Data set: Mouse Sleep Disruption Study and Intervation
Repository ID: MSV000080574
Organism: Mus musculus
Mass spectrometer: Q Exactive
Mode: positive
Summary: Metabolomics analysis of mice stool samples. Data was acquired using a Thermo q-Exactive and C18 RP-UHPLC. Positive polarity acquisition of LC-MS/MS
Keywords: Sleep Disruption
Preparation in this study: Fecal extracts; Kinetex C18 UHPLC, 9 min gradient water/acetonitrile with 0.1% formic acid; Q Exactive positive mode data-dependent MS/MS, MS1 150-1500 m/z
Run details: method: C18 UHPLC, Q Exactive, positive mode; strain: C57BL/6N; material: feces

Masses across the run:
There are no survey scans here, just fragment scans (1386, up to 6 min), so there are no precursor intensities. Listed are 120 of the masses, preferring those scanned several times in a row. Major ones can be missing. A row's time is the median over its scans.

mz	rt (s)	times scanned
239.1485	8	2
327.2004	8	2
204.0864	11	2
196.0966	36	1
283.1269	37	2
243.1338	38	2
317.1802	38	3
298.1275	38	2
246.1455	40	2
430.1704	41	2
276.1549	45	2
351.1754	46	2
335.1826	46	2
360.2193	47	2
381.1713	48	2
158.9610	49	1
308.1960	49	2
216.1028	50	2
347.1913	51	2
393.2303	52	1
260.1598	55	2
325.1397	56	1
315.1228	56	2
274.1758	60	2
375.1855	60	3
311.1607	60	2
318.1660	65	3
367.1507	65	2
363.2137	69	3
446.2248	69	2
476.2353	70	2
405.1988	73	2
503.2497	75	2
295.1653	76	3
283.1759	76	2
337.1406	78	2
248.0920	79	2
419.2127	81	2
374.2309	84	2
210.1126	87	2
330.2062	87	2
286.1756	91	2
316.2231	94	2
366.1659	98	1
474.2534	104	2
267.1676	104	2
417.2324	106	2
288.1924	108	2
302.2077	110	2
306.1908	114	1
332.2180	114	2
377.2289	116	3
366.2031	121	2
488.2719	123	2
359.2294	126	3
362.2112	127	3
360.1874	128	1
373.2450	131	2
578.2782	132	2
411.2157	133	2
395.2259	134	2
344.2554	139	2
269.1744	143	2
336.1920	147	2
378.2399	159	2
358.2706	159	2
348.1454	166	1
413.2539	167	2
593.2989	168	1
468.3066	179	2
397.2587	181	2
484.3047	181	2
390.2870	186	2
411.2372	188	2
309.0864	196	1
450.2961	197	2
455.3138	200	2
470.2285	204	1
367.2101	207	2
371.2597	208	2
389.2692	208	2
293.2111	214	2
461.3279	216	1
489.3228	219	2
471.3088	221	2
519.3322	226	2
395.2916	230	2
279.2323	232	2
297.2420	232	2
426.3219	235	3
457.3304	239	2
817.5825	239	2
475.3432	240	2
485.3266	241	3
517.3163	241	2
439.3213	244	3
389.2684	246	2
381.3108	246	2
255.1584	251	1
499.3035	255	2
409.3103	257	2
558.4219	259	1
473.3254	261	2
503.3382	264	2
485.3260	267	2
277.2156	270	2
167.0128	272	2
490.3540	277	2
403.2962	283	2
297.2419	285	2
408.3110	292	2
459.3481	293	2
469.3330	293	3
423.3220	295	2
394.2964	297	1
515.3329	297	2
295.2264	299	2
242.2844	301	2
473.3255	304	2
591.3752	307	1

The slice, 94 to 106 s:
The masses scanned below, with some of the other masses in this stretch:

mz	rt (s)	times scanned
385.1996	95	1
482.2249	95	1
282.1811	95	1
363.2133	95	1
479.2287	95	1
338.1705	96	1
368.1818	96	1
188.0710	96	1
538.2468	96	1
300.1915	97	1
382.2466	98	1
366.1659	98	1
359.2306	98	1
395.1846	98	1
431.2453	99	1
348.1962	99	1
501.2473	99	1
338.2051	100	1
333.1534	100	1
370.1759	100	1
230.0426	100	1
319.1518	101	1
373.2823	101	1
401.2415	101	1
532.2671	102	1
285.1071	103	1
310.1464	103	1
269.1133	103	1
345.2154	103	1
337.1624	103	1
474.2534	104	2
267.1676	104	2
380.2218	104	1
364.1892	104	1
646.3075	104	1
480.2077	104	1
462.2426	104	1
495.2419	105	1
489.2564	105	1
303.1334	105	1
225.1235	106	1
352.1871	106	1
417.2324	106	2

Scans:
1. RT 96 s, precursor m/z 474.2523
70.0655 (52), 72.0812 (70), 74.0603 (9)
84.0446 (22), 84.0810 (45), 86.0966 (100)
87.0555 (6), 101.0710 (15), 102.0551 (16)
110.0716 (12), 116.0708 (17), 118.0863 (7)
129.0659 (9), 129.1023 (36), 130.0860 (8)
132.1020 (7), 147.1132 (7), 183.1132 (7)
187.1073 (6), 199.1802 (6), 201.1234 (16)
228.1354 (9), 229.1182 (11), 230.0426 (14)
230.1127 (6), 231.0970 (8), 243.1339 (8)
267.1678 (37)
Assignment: Small ions: 129.0659 C5H9N2O2+, 118.0863 C5H12NO2+, 116.0708 C5H10NO2+, 102.0551 C4H8NO2+, 101.0710 C4H9N2O+, 87.0555 C3H7N2O+, 86.0966 C5H12N+, 84.0810 C5H10N+, 84.0446 C4H6NO+, 74.0603 C3H8NO+, 72.0812 C4H10N+, 70.0655 C4H8N+. Possible markers: 86.0966 (leucine or isoleucine immonium), 84.0810 (lysine or pipecolate immonium), 84.0446 (glutamate or glutamine fragment).

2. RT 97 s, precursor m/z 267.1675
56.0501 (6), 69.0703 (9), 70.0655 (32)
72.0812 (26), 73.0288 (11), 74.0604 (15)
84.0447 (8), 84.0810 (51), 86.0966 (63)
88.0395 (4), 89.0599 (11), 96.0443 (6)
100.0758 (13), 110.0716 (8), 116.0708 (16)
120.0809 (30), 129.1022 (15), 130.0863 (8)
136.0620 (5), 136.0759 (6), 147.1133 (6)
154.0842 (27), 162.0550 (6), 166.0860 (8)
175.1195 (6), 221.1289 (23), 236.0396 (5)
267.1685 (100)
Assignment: C12H24N2NaO3+; most likely C12H24N2O3 as [M+Na]+. No structure assigned. Likely class: Carboxylic acids and derivatives.
Peaks: 267.1685 = precursor; 166.0860 = C9H12NO2+; 154.0842 = C6H13NNaO2+ (loss of C6H11NO); 147.1133 = C6H15N2O2+ (loss of C6H9NaO); 136.0759 = C8H10NO+; 116.0708 = C5H10NO2+ (loss of C7H14NNaO); 100.0758 = C5H10NO+ (loss of C7H14NNaO2); 96.0443 = C5H6NO+; 88.0395 = C3H6NO2+ (loss of C9H18NNaO); 86.0966 = C5H12N+ (loss of C7H12NNaO3); 84.0810 = C5H10N+ (loss of C7H14NNaO3); 84.0447 = C4H6NO+ (loss of C8H18NNaO2); 74.0604 = C3H8NO+ (loss of C9H16NNaO2); 73.0288 = C3H5O2+ (loss of C9H19N2NaO); 72.0812 = C4H10N+ (loss of C8H14NNaO3); 70.0655 = C4H8N+ (loss of C8H16NNaO3); 69.0703 = C5H9+ (loss of C7H15N2NaO3); 56.0501 = C3H6N+
Possible structures for C12H24N2O3 [M+Na]+ (probability): Isoleucylisoleucine, CCC(C)C(N)C(=O)NC(C(=O)O)C(C)CC 0.06; H-Ile-Leu-OH, CCC(C)C(N)C(=O)NC(CC(C)C)C(=O)O 0.04; Leucylleucine, CC(C)CC(N)C(=O)NC(CC(C)C)C(=O)O 0.04; other 0.86

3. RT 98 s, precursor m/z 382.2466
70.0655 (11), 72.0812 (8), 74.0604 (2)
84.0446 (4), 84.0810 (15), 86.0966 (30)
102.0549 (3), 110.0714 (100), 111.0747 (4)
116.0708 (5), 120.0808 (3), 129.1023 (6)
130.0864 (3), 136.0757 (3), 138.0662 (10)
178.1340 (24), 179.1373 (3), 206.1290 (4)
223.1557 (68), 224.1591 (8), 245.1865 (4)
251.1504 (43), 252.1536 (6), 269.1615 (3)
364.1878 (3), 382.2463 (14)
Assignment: [M+H]+ of C18H31N5O4; a weak lead is CCC(C)C(NC(=O)C(Cc1cnc[nH]1)NC(=O)C(N)CC(C)C)C(=O)O or something close to it. Likely class: Polypeptides.
Peaks: 382.2463 = precursor; 251.1504 = C12H19N4O2+ (loss of C6H13NO2); 223.1557 = C11H19N4O+ (loss of C7H13NO3); 178.1340 = C10H16N3+; 138.0662 = C6H8N3O+; 116.0708 = C5H10NO2+; 110.0714 = C5H8N3+; 86.0966 = C5H12N+; 84.0810 = C5H10N+; 72.0812 = C4H10N+; 70.0655 = C4H8N+

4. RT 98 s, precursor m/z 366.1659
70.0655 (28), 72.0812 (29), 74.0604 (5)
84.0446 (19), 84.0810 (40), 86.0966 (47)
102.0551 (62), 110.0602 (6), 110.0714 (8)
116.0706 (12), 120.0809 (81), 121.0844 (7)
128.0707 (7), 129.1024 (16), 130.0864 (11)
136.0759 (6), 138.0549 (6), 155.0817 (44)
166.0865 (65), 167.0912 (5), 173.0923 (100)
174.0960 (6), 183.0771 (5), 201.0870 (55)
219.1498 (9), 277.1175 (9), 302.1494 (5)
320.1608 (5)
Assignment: [M+H]+ of C17H23N3O6; a weak lead is Glu-Ala-Phe, CC(NC(=O)C(N)CCC(=O)O)C(=O)NC(Cc1ccccc1)C(=O)O or something close to it.
Peaks: 320.1608 = C16H22N3O4+ (loss of CH2O2); 302.1494 = C16H20N3O3+ (loss of CH2O2 + H2O); 277.1175 = C14H17N2O4+ (loss of C3H7NO2); 219.1498 = C13H19N2O+ (loss of C4H5NO5); 201.0870 = C8H13N2O4+ (loss of C9H11NO2); 183.0771 = C8H11N2O3+ (loss of C9H13NO3); 173.0923 = C7H13N2O3+ (loss of C10H11NO3); 166.0865 = C9H12NO2+; 155.0817 = C7H11N2O2+; 138.0549 = C7H8NO2+; 136.0759 = C8H10NO+; 128.0707 = C6H10NO2+; 116.0706 = C5H10NO2+; 110.0714 = C5H8N3+; 110.0602 = C6H8NO+; 102.0551 = C4H8NO2+; 86.0966 = C5H12N+; 84.0810 = C5H10N+; 84.0446 = C4H6NO+; 74.0604 = C3H8NO+; 72.0812 = C4H10N+; 70.0655 = C4H8N+
Possible structures for C17H23N3O6 [M+H]+ (probability): Glu-Ala-Phe, CC(NC(=O)C(N)CCC(=O)O)C(=O)NC(Cc1ccccc1)C(=O)O 0.42; other 0.58

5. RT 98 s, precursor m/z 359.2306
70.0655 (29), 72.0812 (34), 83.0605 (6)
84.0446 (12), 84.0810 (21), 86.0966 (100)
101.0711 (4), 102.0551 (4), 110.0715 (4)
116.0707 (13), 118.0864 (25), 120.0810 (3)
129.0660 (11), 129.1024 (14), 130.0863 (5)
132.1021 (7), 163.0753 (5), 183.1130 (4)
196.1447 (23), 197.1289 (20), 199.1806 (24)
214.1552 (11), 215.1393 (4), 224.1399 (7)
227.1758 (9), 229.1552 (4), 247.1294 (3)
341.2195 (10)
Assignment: [M+H]+ of C16H30N4O5; a weak lead is Gln-Val-Leu, CC(C)CC(NC(=O)C(NC(=O)C(N)CCC(N)=O)C(C)C)C(=O)O or something close to it.
Peaks: 341.2195 = C16H29N4O4+ (loss of H2O); 227.1758 = C12H23N2O2+ (loss of C4H8N2O3); 224.1399 = C11H18N3O2+ (loss of C5H13NO3); 214.1552 = C10H20N3O2+ (loss of C6H11NO3); 199.1806 = C11H23N2O+ (loss of C5H8N2O4); 197.1289 = C10H17N2O2+ (loss of C6H14N2O3); 196.1447 = C10H18N3O+ (loss of C6H13NO4); 183.1130 = C9H15N2O2+ (loss of C7H16N2O3); 163.0753 = C10H11O2+; 132.1021 = C6H14NO2+; 129.0660 = C5H9N2O2+; 118.0864 = C5H12NO2+; 116.0707 = C5H10NO2+; 110.0715 = C5H8N3+; 86.0966 = C5H12N+; 84.0810 = C5H10N+; 84.0446 = C4H6NO+; 83.0605 = C4H7N2+; 72.0812 = C4H10N+; 70.0655 = C4H8N+
Possible structures for C16H30N4O5 [M+H]+ (probability): Gln-Val-Leu, CC(C)CC(NC(=O)C(NC(=O)C(N)CCC(N)=O)C(C)C)C(=O)O 0.17; Gln-Val-Ile, CCC(C)C(NC(=O)C(NC(=O)C(N)CCC(N)=O)C(C)C)C(=O)O 0.10; Gln-Leu-Val, CC(C)CC(NC(=O)C(N)CCC(N)=O)C(=O)NC(C(=O)O)C(C)C 0.05; other 0.68

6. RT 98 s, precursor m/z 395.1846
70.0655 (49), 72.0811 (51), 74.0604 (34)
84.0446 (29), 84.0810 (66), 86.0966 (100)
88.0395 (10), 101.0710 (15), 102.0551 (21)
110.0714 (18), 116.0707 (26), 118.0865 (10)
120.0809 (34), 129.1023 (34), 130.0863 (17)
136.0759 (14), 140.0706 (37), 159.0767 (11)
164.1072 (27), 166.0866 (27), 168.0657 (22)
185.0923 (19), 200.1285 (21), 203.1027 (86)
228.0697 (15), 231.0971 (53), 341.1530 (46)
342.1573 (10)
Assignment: Ranked ion formulas (unconfirmed): C16H31N2O7S+ 0.19. Precursor loses 3 H2O to 341.1530. Small ions: 118.0865 C5H12NO2+, 116.0707 C5H10NO2+, 102.0551 C4H8NO2+, 101.0710 C4H9N2O+, 88.0395 C3H6NO2+, 86.0966 C5H12N+, 84.0810 C5H10N+, 84.0446 C4H6NO+, 74.0604 C3H8NO+, 72.0811 C4H10N+, 70.0655 C4H8N+. Possible markers: 86.0966 (leucine or isoleucine immonium), 84.0810 (lysine or pipecolate immonium), 84.0446 (glutamate or glutamine fragment).

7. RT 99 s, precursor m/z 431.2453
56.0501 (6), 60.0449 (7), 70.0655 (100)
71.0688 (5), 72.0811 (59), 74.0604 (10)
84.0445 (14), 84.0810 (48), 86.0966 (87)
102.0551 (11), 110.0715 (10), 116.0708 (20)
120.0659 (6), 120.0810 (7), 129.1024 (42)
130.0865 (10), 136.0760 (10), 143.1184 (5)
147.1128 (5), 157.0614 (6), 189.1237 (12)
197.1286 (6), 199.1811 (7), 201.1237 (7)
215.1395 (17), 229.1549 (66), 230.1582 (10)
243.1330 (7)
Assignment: Small ions: 147.1128 C6H15N2O2+, 143.1184 C7H15N2O+, 116.0708 C5H10NO2+, 102.0551 C4H8NO2+, 86.0966 C5H12N+, 84.0810 C5H10N+, 84.0445 C4H6NO+, 74.0604 C3H8NO+, 72.0811 C4H10N+, 70.0655 C4H8N+, 60.0449 C2H6NO+, 56.0501 C3H6N+. Possible markers: 86.0966 (leucine or isoleucine immonium), 84.0810 (lysine or pipecolate immonium), 70.0655 (proline immonium).

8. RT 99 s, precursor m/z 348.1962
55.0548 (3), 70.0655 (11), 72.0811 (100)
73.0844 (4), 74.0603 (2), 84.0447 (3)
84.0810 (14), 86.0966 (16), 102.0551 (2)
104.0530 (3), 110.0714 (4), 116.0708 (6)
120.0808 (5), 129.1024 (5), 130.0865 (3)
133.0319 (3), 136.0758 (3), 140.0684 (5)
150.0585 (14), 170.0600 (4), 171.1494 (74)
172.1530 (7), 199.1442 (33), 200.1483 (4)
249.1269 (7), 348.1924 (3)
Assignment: [M+H]+ of C15H29N3O4S; a weak lead is Val-Val-Met, CSCCC(NC(=O)C(NC(=O)C(N)C(C)C)C(C)C)C(=O)O or something close to it.
Peaks: 348.1924 = precursor; 249.1269 = C10H21N2O3S+ (loss of C5H9NO); 199.1442 = C10H19N2O2+ (loss of C5H11NO2S); 171.1494 = C9H19N2O+ (loss of C6H11NO3S); 150.0585 = C5H12NO2S+ (loss of C10H18N2O2); 116.0708 = C5H10NO2+; 110.0714 = C5H8N3+; 86.0966 = C5H12N+; 84.0810 = C5H10N+; 72.0811 = C4H10N+; 70.0655 = C4H8N+

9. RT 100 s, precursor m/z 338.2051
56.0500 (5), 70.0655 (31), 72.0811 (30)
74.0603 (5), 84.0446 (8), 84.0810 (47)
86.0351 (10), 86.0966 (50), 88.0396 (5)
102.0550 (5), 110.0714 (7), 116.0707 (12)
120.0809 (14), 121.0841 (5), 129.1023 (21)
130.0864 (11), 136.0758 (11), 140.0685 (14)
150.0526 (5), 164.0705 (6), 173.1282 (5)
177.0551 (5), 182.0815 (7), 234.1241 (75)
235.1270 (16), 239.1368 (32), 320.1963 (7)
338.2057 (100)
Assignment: C15H29N3NaO4+; most likely C15H29N3O4 as [M+Na]+. No structure assigned. A better scan would help confirm this.
Peaks: 338.2057 = precursor; 320.1963 = C15H27N3NaO3+ (loss of H2O); 239.1368 = C10H20N2NaO3+ (loss of C5H9NO); 182.0815 = C9H12NO3+; 177.0551 = C10H9O3+; 173.1282 = C8H17N2O2+ (loss of C7H12NNaO2); 164.0705 = C9H10NO2+; 150.0526 = C6H9NNaO2+ (loss of C9H20N2O2); 140.0685 = C5H11NNaO2+ (loss of C10H18N2O2); 136.0758 = C8H10NO+; 116.0707 = C5H10NO2+; 110.0714 = C5H8N3+; 102.0550 = C4H8NO2+; 88.0396 = C3H6NO2+; 86.0966 = C5H12N+; 84.0810 = C5H10N+; 84.0446 = C4H6NO+; 74.0603 = C3H8NO+; 72.0811 = C4H10N+; 70.0655 = C4H8N+; 56.0500 = C3H6N+

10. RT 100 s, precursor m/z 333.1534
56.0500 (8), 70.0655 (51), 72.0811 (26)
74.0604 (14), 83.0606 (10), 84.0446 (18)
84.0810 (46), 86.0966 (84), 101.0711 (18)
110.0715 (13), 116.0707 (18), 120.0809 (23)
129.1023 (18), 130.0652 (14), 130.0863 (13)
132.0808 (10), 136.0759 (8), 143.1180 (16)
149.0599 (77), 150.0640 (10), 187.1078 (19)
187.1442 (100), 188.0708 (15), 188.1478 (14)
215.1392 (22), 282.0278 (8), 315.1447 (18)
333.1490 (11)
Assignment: Composition C16H21N4O4+; not identified further.
Peaks: 315.1447 = C16H19N4O3+ (loss of H2O); 188.0708 = C11H10NO2+ (loss of C5H11N3O2); 187.1078 = C8H15N2O3+ (loss of C8H6N2O); 149.0599 = C9H9O2+ (loss of C7H12N4O2); 143.1180 = C7H15N2O+ (loss of C9H6N2O3); 136.0759 = C8H10NO+ (loss of C8H11N3O3); 132.0808 = C9H10N+; 130.0652 = C9H8N+; 116.0707 = C5H10NO2+; 110.0715 = C5H8N3+; 101.0711 = C4H9N2O+; 86.0966 = C5H12N+; 84.0810 = C5H10N+; 84.0446 = C4H6NO+; 83.0606 = C4H7N2+; 74.0604 = C3H8NO+; 72.0811 = C4H10N+; 70.0655 = C4H8N+; 56.0500 = C3H6N+

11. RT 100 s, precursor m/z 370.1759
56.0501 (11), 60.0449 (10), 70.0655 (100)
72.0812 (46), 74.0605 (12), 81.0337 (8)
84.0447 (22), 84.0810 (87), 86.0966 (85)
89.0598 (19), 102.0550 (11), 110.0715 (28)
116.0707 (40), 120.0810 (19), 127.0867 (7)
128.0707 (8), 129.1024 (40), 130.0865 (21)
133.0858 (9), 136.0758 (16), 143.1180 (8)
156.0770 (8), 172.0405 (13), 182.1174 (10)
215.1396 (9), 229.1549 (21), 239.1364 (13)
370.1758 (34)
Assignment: Comes out with scan 8, and the two masses fit one molecule, C15H29N3O4S, as [M+H]+ there and [M+Na]+ here. Without that clue: Ranked ion formulas (unconfirmed): C20H24N3O4+ 0.64. Top candidate: [M+H]+ of C20H23N3O4. Under C20H24N3O4+: assigned product ions: 215.1396 C10H19N2O3+, 182.1174 C10H16NO2+, 172.0405 C10H6NO2+, 156.0770 C6H10N3O2+, 143.1180 C7H15N2O+, 136.0758 C8H10NO+, 128.0707 C6H10NO2+, 127.0867 C6H11N2O+, 116.0707 C5H10NO2+, 110.0715 C5H8N3+, 102.0550 C4H8NO2+, 86.0966 C5H12N+, 84.0810 C5H10N+, 84.0447 C4H6NO+, 81.0337 C5H5O+, 74.0605 C3H8NO+, 72.0812 C4H10N+, 70.0655 C4H8N+, 60.0449 C2H6NO+, 56.0501 C3H6N+.

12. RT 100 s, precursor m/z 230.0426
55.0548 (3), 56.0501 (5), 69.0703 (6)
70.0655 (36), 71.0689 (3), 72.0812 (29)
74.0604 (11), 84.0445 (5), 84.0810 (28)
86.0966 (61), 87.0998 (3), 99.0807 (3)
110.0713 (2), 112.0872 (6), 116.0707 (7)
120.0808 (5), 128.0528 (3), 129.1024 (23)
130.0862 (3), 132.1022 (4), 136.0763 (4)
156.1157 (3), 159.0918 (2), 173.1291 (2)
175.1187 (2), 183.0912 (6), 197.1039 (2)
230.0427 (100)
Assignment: Tentative composition C10H9NNaO4+. Another ion of the same compound would help confirm this.

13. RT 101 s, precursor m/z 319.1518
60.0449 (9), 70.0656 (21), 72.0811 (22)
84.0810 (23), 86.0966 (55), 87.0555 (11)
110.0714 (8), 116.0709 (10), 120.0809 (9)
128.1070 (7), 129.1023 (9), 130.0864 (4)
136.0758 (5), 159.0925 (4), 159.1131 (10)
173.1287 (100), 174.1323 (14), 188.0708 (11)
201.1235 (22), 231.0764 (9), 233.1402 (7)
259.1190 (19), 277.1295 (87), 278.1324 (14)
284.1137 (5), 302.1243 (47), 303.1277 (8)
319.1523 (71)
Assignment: Tentative composition C14H19N6O3+. A better scan would help confirm this.
Peaks: 319.1523 = precursor; 302.1243 = C14H16N5O3+ (loss of NH3); 284.1137 = C14H14N5O2+ (loss of H2O + NH3); 277.1295 = C13H17N4O3+ (loss of CH2N2); 259.1190 = C13H15N4O2+ (loss of CH4N2O); 233.1402 = C12H17N4O+ (loss of C2H2N2O2); 231.0764 = C12H11N2O3+ (loss of C2H8N4); 188.0708 = C11H10NO2+ (loss of C3H9N5O); 159.1131 = C7H15N2O2+ (loss of C7H4N4O); 159.0925 = C10H11N2+ (loss of C4H8N4O3); 136.0758 = C8H10NO+ (loss of C6H9N5O2); 128.1070 = C7H14NO+ (loss of C7H5N5O2); 116.0709 = C5H10NO2+; 110.0714 = C5H8N3+; 87.0555 = C3H7N2O+; 86.0966 = C5H12N+; 84.0810 = C5H10N+; 72.0811 = C4H10N+; 70.0656 = C4H8N+; 60.0449 = C2H6NO+

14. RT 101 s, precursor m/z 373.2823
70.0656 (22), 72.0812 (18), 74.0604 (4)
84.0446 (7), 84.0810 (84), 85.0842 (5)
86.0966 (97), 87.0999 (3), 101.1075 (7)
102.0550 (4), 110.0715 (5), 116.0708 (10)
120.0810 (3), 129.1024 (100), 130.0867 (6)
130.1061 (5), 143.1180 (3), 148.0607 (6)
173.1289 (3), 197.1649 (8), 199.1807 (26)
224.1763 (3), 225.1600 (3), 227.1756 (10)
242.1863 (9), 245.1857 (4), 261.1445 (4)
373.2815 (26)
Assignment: [M+H]+ of C18H36N4O4; a weak lead is Lys-Ile-Leu, CCC(C)C(NC(=O)C(N)CCCCN)C(=O)NC(CC(C)C)C(=O)O or something close to it. Likely class: Polypeptides.
Peaks: 373.2815 = precursor; 245.1857 = C12H25N2O3+ (loss of C6H12N2O); 242.1863 = C12H24N3O2+ (loss of C6H13NO2); 227.1756 = C12H23N2O2+ (loss of C6H14N2O2); 199.1807 = C11H23N2O+ (loss of C7H14N2O3); 197.1649 = C11H21N2O+ (loss of C7H16N2O3); 148.0607 = C5H10NO4+; 116.0708 = C5H10NO2+; 110.0715 = C5H8N3+; 102.0550 = C4H8NO2+; 101.1075 = C5H13N2+; 86.0966 = C5H12N+; 84.0810 = C5H10N+; 84.0446 = C4H6NO+; 72.0812 = C4H10N+; 70.0656 = C4H8N+

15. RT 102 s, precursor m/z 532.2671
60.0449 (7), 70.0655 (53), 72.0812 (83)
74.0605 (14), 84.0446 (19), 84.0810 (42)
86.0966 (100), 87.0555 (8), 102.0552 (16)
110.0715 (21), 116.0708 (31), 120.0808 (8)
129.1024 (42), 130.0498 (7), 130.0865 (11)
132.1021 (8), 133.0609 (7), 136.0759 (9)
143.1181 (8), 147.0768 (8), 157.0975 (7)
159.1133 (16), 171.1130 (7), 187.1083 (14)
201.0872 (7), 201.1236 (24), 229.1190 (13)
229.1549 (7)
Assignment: Small ions: 130.0498 C5H8NO3+, 116.0708 C5H10NO2+, 102.0552 C4H8NO2+, 87.0555 C3H7N2O+, 86.0966 C5H12N+, 84.0810 C5H10N+, 84.0446 C4H6NO+, 74.0605 C3H8NO+, 72.0812 C4H10N+, 70.0655 C4H8N+, 60.0449 C2H6NO+. Possible markers: 86.0966 (leucine or isoleucine immonium), 84.0810 (lysine or pipecolate immonium), 84.0446 (glutamate or glutamine fragment).

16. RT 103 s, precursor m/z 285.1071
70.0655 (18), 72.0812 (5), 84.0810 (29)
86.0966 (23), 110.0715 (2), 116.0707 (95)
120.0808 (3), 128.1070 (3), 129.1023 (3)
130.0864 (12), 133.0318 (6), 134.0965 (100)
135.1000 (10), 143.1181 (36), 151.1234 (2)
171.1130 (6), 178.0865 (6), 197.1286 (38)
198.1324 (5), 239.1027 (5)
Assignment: Ranked ion formulas (unconfirmed): C12H17N2O6+ 0.72. Top candidate: [M+H]+ of C12H16N2O6. Under C12H17N2O6+: peaks explained: 239.1027 C11H15N2O4+, 197.1286 C10H17N2O2+, 178.0865 C10H12NO2+, 171.1130 C8H15N2O2+, 134.0965 C9H12N+, 116.0707 C5H10NO2+, 86.0966 C5H12N+, 84.0810 C5H10N+, 72.0812 C4H10N+, 70.0655 C4H8N+.

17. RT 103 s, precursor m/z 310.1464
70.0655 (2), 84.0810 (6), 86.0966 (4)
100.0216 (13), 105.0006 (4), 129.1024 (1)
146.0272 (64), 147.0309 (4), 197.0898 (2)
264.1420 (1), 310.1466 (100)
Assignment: Ranked ion formulas (unconfirmed): C16H24NO3S+ 0.90. Top candidate: [M+H]+ of C16H23NO3S. Under C16H24NO3S+: assigned product ions: 146.0272 C5H8NO2S+, 105.0006 C3H5O2S+, 100.0216 C4H6NS+, 86.0966 C5H12N+, 84.0810 C5H10N+.

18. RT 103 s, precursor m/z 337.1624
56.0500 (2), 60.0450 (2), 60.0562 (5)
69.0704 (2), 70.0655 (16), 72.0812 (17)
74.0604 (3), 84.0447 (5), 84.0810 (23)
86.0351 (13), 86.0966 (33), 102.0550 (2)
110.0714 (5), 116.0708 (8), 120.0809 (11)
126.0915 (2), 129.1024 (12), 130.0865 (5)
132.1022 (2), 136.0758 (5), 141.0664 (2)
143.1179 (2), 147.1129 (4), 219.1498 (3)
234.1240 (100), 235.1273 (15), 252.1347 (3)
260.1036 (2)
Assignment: Reads as metal adduct ion.

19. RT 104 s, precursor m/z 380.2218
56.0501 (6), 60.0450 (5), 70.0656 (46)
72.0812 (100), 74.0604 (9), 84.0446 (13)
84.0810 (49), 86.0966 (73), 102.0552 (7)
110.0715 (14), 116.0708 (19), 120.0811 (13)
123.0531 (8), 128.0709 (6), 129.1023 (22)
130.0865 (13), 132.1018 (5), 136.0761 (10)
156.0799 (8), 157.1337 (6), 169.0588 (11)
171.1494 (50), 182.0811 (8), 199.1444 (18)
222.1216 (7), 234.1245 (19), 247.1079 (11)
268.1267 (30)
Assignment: Small ions: 136.0761 C8H10NO+, 116.0708 C5H10NO2+, 102.0552 C4H8NO2+, 86.0966 C5H12N+, 84.0810 C5H10N+, 84.0446 C4H6NO+, 74.0604 C3H8NO+, 72.0812 C4H10N+, 70.0656 C4H8N+, 60.0450 C2H6NO+, 56.0501 C3H6N+. Possible markers: 86.0966 (leucine or isoleucine immonium), 84.0810 (lysine or pipecolate immonium), 70.0656 (proline immonium).

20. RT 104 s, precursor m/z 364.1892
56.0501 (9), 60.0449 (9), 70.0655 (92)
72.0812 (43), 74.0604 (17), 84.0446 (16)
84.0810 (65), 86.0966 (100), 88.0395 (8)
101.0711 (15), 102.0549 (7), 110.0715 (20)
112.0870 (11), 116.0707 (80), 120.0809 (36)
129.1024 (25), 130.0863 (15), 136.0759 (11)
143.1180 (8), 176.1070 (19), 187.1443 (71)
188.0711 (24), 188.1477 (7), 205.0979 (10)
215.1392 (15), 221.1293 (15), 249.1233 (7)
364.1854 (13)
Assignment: [M+H]+ of C15H29N3O5S; a weak lead is Ile-Met-Thr, CCC(C)C(N)C(=O)NC(CCSC)C(=O)NC(C(=O)O)C(C)O or something close to it.
Peaks: 249.1233 = C13H17N2O3+; 221.1293 = C12H17N2O2+; 215.1392 = C10H19N2O3+ (loss of C5H11NO2S); 188.0711 = C11H10NO2+; 187.1443 = C9H19N2O2+ (loss of C6H11NO3S); 176.1070 = C11H14NO+; 143.1180 = C7H15N2O+; 136.0759 = C8H10NO+; 116.0707 = C5H10NO2+; 112.0870 = C5H10N3+; 110.0715 = C5H8N3+; 102.0549 = C4H8NO2+; 101.0711 = C4H9N2O+; 88.0395 = C3H6NO2+; 86.0966 = C5H12N+; 84.0810 = C5H10N+; 84.0446 = C4H6NO+; 74.0604 = C3H8NO+; 72.0812 = C4H10N+; 70.0655 = C4H8N+; 60.0449 = C2H6NO+; 56.0501 = C3H6N+

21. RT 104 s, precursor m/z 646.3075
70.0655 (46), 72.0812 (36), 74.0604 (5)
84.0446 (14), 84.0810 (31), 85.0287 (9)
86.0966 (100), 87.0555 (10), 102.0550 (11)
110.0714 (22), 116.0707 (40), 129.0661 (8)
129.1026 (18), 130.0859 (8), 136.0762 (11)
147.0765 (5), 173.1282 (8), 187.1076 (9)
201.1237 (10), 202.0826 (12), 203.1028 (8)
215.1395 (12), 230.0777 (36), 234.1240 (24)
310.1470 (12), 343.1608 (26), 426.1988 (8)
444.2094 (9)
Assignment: C26H44N7O12+; most likely C26H43N7O12 as [M+H]+. No structure assigned.
Peaks: 310.1470 = C8H20N7O6+; 234.1240 = C12H16N3O2+; 215.1395 = C10H19N2O3+; 203.1028 = C8H15N2O4+; 201.1237 = C9H17N2O3+; 187.1076 = C8H15N2O3+; 173.1282 = C8H17N2O2+; 147.0765 = C5H11N2O3+; 136.0762 = C8H10NO+; 129.0661 = C5H9N2O2+; 116.0707 = C5H10NO2+; 110.0714 = C5H8N3+; 102.0550 = C4H8NO2+; 87.0555 = C3H7N2O+; 86.0966 = C5H12N+; 85.0287 = C4H5O2+; 84.0810 = C5H10N+; 84.0446 = C4H6NO+; 74.0604 = C3H8NO+; 72.0812 = C4H10N+; 70.0655 = C4H8N+

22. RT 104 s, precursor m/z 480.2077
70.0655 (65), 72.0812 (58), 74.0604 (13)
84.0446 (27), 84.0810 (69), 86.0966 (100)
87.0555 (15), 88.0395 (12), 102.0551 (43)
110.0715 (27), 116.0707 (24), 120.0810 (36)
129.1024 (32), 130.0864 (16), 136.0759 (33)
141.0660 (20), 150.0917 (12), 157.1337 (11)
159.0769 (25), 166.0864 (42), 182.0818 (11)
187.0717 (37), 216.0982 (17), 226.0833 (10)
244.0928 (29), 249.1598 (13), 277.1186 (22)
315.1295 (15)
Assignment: Tentative composition C19H31N5NaO8+. Another ion of the same compound would help confirm this.
Peaks: 249.1598 = C14H21N2O2+; 244.0928 = C9H14N3O5+; 216.0982 = C8H14N3O4+; 187.0717 = C7H11N2O4+; 182.0818 = C9H12NO3+; 166.0864 = C9H12NO2+; 159.0769 = C6H11N2O3+; 157.1337 = C8H17N2O+; 150.0917 = C9H12NO+; 141.0660 = C6H9N2O2+; 136.0759 = C8H10NO+; 116.0707 = C5H10NO2+; 110.0715 = C5H8N3+; 102.0551 = C4H8NO2+; 88.0395 = C3H6NO2+; 87.0555 = C3H7N2O+; 86.0966 = C5H12N+; 84.0810 = C5H10N+; 84.0446 = C4H6NO+; 74.0604 = C3H8NO+; 72.0812 = C4H10N+; 70.0655 = C4H8N+

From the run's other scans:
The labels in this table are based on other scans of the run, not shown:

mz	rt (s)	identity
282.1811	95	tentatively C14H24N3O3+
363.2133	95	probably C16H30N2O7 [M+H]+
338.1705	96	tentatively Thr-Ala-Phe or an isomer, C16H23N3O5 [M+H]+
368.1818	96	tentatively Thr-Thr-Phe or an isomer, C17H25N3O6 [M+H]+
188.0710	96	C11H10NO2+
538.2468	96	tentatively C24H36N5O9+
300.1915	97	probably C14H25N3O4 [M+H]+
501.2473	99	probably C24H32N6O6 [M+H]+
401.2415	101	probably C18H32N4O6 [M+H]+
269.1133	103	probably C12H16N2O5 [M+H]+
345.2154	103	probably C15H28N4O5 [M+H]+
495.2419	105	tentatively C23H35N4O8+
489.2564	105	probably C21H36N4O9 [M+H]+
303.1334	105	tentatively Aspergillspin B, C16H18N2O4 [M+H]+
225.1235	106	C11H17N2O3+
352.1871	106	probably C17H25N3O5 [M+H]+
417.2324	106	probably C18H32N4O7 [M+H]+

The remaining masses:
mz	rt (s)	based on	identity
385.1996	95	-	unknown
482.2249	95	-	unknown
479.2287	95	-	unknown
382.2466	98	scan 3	tentatively CCC(C)C(NC(=O)C(Cc1cnc[nH]1)NC(=O)C(N)CC(C)C)C(=O)O or an isomer, C18H31N5O4 [M+H]+
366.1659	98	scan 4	tentatively Glu-Ala-Phe or an isomer, C17H23N3O6 [M+H]+
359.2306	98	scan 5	tentatively Gln-Val-Leu or an isomer, C16H30N4O5 [M+H]+
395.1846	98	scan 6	unknown
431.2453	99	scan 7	unknown
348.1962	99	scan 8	tentatively Val-Val-Met or an isomer, C15H29N3O4S [M+H]+
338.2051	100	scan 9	probably C15H29N3O4 [M+Na]+
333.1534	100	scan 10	C16H21N4O4+
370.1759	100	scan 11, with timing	probably [M+Na]+ of the molecule that gives 348.1962 (tentatively Val-Val-Met or an isomer)
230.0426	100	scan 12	tentatively C10H9NNaO4+
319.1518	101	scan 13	tentatively C14H19N6O3+
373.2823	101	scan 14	tentatively Lys-Ile-Leu or an isomer, C18H36N4O4 [M+H]+
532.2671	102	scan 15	unknown
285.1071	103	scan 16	unknown
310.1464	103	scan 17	unknown
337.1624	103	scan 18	probably a metal adduct ion
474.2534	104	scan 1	unknown
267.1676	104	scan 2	probably C12H24N2O3 [M+Na]+
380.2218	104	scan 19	unknown
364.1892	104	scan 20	tentatively Ile-Met-Thr or an isomer, C15H29N3O5S [M+H]+
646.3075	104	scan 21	probably C26H43N7O12 [M+H]+
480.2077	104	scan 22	tentatively C19H31N5NaO8+
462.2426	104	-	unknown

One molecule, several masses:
- At 99 s, 2 masses probably come from one molecule, tentatively Val-Val-Met or an isomer (C15H29N3O4S): 348.1962 [M+H]+ and 370.1759 [M+Na]+.